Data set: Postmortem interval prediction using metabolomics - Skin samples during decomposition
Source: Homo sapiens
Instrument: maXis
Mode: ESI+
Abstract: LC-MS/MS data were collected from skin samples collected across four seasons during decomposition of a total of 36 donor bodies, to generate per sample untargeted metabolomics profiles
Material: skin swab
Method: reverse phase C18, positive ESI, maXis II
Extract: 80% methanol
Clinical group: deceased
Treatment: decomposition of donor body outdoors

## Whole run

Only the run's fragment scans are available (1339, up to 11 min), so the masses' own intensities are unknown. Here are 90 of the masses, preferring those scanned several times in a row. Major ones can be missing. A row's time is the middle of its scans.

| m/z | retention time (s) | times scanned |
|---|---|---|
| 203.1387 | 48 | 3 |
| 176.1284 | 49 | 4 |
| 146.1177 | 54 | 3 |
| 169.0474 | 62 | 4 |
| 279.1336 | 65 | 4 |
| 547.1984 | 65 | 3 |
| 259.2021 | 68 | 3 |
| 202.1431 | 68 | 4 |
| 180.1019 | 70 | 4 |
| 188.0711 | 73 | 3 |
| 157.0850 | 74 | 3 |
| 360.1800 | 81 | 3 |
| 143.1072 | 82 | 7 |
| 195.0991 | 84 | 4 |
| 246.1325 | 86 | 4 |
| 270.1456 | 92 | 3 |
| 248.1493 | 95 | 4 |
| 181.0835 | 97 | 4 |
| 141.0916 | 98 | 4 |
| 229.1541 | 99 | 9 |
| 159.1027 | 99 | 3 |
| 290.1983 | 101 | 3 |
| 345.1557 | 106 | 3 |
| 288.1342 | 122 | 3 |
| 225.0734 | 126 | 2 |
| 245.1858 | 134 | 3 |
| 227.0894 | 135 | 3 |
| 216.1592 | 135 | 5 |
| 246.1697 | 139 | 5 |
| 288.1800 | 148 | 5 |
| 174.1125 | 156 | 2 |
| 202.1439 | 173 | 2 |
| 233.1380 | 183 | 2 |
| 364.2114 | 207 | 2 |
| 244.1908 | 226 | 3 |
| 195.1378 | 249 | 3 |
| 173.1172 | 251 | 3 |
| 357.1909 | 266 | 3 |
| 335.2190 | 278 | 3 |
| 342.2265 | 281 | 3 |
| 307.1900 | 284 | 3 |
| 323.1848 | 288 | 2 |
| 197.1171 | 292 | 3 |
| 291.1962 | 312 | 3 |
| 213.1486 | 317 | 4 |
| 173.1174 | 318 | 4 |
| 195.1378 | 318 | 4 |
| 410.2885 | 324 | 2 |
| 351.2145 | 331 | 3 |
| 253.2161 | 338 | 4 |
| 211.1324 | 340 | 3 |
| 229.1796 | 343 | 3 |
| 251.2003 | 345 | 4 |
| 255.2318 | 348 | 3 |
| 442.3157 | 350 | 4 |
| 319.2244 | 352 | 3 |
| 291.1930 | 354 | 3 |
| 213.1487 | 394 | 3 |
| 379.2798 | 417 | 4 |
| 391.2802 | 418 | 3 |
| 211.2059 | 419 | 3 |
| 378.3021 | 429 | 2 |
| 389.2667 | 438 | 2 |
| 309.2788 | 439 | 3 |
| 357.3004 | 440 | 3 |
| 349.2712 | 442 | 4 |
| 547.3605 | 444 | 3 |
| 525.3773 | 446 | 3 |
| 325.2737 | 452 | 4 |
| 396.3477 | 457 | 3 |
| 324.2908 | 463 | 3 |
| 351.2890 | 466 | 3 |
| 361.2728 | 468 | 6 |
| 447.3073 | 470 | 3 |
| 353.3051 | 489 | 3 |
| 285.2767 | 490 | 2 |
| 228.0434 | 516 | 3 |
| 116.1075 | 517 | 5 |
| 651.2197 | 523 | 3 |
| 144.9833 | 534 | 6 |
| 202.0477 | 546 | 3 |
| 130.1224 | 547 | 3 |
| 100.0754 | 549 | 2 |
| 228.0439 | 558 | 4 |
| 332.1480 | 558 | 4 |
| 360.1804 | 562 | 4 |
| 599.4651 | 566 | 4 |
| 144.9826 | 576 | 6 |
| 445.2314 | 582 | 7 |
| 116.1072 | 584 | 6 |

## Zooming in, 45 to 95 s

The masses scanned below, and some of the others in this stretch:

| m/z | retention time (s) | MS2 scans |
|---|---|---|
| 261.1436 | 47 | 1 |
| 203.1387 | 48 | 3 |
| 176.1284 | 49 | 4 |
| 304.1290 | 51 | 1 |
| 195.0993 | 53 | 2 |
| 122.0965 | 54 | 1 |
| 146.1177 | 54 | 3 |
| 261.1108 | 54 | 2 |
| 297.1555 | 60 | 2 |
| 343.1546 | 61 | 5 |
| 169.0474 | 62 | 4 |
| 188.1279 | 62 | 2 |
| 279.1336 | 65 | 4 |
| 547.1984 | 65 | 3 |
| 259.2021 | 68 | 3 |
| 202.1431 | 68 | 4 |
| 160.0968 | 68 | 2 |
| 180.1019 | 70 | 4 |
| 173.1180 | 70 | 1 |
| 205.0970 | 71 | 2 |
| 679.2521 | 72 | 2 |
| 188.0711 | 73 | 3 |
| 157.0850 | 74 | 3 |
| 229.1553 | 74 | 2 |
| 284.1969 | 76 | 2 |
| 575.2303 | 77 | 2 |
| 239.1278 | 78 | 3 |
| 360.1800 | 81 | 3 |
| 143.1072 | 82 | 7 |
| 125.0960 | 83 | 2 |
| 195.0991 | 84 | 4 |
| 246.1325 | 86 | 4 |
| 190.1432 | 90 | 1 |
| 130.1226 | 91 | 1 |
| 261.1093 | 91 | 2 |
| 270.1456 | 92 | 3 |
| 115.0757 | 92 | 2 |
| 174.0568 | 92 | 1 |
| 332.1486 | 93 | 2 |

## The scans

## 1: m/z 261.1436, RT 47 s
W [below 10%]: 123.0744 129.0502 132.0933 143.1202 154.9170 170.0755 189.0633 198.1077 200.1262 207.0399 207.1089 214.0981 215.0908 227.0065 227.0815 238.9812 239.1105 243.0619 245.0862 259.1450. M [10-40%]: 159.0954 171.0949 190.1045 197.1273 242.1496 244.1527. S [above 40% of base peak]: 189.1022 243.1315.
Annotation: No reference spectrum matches. Formula candidates: C11H21N2O5+ 0.75. If right, neutral C11H20N2O5, [M+H]+. Under C11H21N2O5+: peaks explained: 243.1315 C11H19N2O4+, 215.0908 C10H15O5+, 200.1262 C10H18NO3+, 197.1273 C10H17N2O2+, 189.1022 C11H13N2O+. Neutral losses: CH2O2 + H2O to 197.1273.

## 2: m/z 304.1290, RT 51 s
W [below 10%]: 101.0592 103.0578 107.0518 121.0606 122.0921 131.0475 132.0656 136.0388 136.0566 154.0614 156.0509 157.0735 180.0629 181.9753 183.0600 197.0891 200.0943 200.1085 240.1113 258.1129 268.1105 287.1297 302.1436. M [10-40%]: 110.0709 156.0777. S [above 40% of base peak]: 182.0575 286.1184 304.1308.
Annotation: Likely formula C15H17N3O4 ([M+H]+, ion C15H18N3O4+). Class: Carboxylic acids and derivatives.
Fragment ions:
304.1308 precursor
286.1184 C15H16N3O3+ (H2O lost)
268.1105 C15H14N3O2+ (2 H2O lost)
240.1113 C14H14N3O+ (CH2O2 + H2O lost)
156.0777 C6H10N3O2+ (C9H8O2 lost)
154.0614 C6H8N3O2+ (C9H10O2 lost)
110.0709 C5H8N3+ (C10H10O4 lost)
Possible structures for C15H17N3O4 [M+H]+ (probability):
O=C(CC(O)c1ccccc1)NC(Cc1cnc[nH]1)C(=O)O (in silico) (0.17)
not listed (0.83)

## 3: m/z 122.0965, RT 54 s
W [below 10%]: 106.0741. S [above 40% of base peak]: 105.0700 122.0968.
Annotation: The ion is C8H12N+.
Fragment ions:
122.0968 precursor
105.0700 C8H9+ (NH3 lost)

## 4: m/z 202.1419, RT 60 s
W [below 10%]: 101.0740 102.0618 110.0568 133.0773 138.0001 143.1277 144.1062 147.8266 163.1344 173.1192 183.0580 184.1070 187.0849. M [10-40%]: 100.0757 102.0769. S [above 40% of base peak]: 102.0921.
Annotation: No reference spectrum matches. Formula candidates: C10H20NO3+ 0.34.

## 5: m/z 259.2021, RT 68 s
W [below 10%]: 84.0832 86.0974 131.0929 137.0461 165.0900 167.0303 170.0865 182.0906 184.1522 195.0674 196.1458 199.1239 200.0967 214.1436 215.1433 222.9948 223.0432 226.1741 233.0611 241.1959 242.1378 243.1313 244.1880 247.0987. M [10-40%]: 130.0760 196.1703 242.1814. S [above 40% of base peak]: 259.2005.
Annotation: Best ion formula, uncertain: C13H27N2O3+. The call may need more than this one scan.

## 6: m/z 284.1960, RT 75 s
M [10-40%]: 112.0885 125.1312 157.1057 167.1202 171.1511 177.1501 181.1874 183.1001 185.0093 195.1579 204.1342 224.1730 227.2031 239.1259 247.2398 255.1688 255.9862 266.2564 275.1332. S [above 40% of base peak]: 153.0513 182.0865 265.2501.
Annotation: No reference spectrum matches. Formula: undetermined. By mass alone: 171.1511 C9H19N2O+, 125.1312 C9H17+.

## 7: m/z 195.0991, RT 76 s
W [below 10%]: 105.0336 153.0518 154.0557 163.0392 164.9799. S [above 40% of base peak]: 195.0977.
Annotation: Best ion formula, uncertain: C9H16NaO3+. A better scan would help confirm this.

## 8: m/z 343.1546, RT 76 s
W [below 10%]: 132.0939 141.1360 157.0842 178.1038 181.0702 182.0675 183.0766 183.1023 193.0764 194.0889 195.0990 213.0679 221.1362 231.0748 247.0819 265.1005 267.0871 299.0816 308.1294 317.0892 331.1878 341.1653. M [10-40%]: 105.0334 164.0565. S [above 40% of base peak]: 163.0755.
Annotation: Tentatively Di(propylene glycol) dibenzoate, CC(COCC(C)OC(=O)c1ccccc1)OC(=O)c1ccccc1 (C20H22O5, [M+H]+).
Fragment ions:
183.1023 C10H15O3+ (C10H8O2 lost)
163.0755 C10H11O2+ (C10H12O3 lost)
157.0842 C8H13O3+ (C12H10O2 lost)
105.0334 C7H5O+
Possible structures for C20H22O5 [M+H]+ (probability):
Di(propylene glycol) dibenzoate, CC(COCC(C)OC(=O)c1ccccc1)OC(=O)c1ccccc1 (0.63)
3-(3-benzoyloxypropoxy)propyl benzoate, O=C(OCCCOCCCOC(=O)c1ccccc1)c1ccccc1 (0.05)
2-(2-benzoyloxypropoxy)propyl benzoate, CC(COC(=O)c1ccccc1)OCC(C)OC(=O)c1ccccc1 (0.04)
not listed (0.28)

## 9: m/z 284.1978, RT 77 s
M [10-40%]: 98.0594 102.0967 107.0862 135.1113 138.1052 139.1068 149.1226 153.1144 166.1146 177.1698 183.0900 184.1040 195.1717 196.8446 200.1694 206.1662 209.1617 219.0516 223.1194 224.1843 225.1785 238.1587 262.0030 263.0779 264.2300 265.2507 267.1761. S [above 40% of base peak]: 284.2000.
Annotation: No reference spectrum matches. Formula: undetermined. Neutral losses: C2H6O to 238.1587. By mass alone: 135.1113 C5H15N2O2+, 107.0862 C8H11+.

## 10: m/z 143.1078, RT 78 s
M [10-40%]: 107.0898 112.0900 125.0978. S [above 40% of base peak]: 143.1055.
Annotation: Likely formula C8H14O2 ([M+H]+, ion C8H15O2+). A better scan would help confirm this.
Fragment ions:
143.1055 precursor
125.0978 C8H13O+ (H2O lost)
Possible structures for C8H14O2 [M+H]+ (probability):
CCCC1CCCC(=O)O1 (0.19)
4-(2-methylpropyl)oxolan-2-one, CC(C)CC1COC(=O)C1 (0.03)
4-butyloxolan-2-one, CCCCC1COC(=O)C1 (0.03)
not listed (0.75)

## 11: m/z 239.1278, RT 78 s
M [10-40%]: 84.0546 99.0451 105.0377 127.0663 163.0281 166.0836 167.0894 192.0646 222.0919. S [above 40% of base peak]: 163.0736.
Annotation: The ion is C13H19O4+. A better scan would help confirm this.

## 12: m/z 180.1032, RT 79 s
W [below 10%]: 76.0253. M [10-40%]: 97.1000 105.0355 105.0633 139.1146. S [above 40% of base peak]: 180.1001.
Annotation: Best ion formula, uncertain: C10H14NO2+. A better scan would help confirm this.

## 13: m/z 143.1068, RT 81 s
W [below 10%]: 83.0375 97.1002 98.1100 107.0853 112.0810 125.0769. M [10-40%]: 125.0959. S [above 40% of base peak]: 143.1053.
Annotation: Likely formula C8H14O2 ([M+H]+, ion C8H15O2+).
Fragment ions:
143.1053 precursor
125.0959 C8H13O+ (H2O lost)
107.0853 C8H11+ (2 H2O lost)
97.1002 C7H13+ (CH2O2 lost)
Possible structures for C8H14O2 [M+H]+ (probability):
gamma-Octanolactone, CCCCC1CCC(=O)O1 (0.11)
2,2,4-trimethyloxan-3-one, CC1CCOC(C)(C)C1=O (0.06)
3a-methyl-2,3,5,6,7,7a-hexahydrofuro[3,2-b]pyran, CC12CCOC1CCCO2 (0.06)
4-butyloxolan-2-one, CCCCC1COC(=O)C1 (0.05)
6,7-dimethyloxepan-2-one, CC1CCCC(=O)OC1C (0.04)
not listed (0.68)

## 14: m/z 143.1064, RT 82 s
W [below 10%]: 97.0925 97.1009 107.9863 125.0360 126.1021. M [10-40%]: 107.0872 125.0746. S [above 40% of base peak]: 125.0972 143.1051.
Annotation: Likely formula C8H14O2 ([M+H]+, ion C8H15O2+).
Fragment ions:
143.1051 precursor
125.0972 C8H13O+ (H2O lost)
107.0872 C8H11+ (2 H2O lost)
97.1009 C7H13+ (CH2O2 lost)
Possible structures for C8H14O2 [M+H]+ (probability):
gamma-Octanolactone, CCCCC1CCC(=O)O1 (0.11)
2,2,4-trimethyloxan-3-one, CC1CCOC(C)(C)C1=O (0.06)
3a-methyl-2,3,5,6,7,7a-hexahydrofuro[3,2-b]pyran, CC12CCOC1CCCO2 (0.06)
4-butyloxolan-2-one, CCCCC1COC(=O)C1 (0.05)
6,7-dimethyloxepan-2-one, CC1CCCC(=O)OC1C (0.04)
not listed (0.68)

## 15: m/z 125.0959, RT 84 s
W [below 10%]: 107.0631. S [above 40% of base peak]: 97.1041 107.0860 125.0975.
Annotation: Comes out with scan 10, and together they fit one molecule, C8H14O2, as [M+H]+ there and [M+H-H2O]+ here. The ion is then C8H13O+.

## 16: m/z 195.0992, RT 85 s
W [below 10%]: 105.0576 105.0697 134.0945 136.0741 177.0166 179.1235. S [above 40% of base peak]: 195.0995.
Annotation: Best ion formula, uncertain: C11H15O3+. A better scan would help confirm this.

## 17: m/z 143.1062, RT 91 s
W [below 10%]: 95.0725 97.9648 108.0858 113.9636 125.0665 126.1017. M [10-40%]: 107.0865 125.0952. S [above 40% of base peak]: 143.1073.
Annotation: The ion is C8H15O2+. A better scan would help confirm this.

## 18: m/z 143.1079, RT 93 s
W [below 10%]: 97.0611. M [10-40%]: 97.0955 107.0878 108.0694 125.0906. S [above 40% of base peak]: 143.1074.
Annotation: The ion is C8H15O2+. A better scan would help confirm this.

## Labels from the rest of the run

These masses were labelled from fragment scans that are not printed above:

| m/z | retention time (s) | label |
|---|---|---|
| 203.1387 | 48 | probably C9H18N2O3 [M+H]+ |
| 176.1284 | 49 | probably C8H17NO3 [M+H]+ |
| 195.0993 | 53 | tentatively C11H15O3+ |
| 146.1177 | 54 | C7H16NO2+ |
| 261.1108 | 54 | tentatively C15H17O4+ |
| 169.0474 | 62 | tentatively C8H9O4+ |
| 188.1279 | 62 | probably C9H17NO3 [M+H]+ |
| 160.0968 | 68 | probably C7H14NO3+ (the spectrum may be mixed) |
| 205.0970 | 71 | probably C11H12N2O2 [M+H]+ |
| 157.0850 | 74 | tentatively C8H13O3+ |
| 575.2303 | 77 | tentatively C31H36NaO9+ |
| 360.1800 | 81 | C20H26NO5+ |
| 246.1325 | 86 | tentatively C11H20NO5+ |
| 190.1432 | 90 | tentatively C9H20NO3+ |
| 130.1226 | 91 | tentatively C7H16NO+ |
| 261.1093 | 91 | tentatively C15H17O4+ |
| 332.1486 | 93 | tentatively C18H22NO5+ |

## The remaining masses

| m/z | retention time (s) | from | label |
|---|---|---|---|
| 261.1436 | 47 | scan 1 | not assigned |
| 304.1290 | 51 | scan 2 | probably C15H17N3O4 [M+H]+ |
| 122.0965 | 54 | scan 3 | C8H12N+ |
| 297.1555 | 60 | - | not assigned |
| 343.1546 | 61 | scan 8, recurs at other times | tentatively Di(propylene glycol) dibenzoate, C20H22O5 [M+H]+, usually a lab contaminant (perhaps background, or a peak's tail) |
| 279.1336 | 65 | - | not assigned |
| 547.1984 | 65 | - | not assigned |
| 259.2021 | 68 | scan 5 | tentatively C13H27N2O3+ |
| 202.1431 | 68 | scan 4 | not assigned |
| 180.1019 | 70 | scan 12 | tentatively C10H14NO2+ |
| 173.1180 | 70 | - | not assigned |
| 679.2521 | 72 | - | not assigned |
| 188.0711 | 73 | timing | probably [M+H-NH3]+ of the molecule that gives 205.0970 (C11H12N2O2) |
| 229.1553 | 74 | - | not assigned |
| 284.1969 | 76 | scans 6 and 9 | not assigned |
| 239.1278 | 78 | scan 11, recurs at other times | probably C13H19O4+ (perhaps background, or a peak's tail) |
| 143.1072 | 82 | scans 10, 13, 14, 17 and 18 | probably C8H14O2 [M+H]+ |
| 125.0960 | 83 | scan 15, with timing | probably [M+H-H2O]+ of the molecule that gives 143.1072 (C8H14O2) |
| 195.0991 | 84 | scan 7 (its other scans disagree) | tentatively C9H16NaO3+ |
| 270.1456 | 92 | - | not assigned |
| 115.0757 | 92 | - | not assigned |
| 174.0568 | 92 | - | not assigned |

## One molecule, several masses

- At 71 s, 2 masses probably come from one molecule, C11H12N2O2: 205.0970 [M+H]+ and 188.0711 [M+H-NH3]+.
- At 82 s, 2 masses probably come from one molecule, C8H14O2: 143.1072 [M+H]+ and 125.0960 [M+H-H2O]+.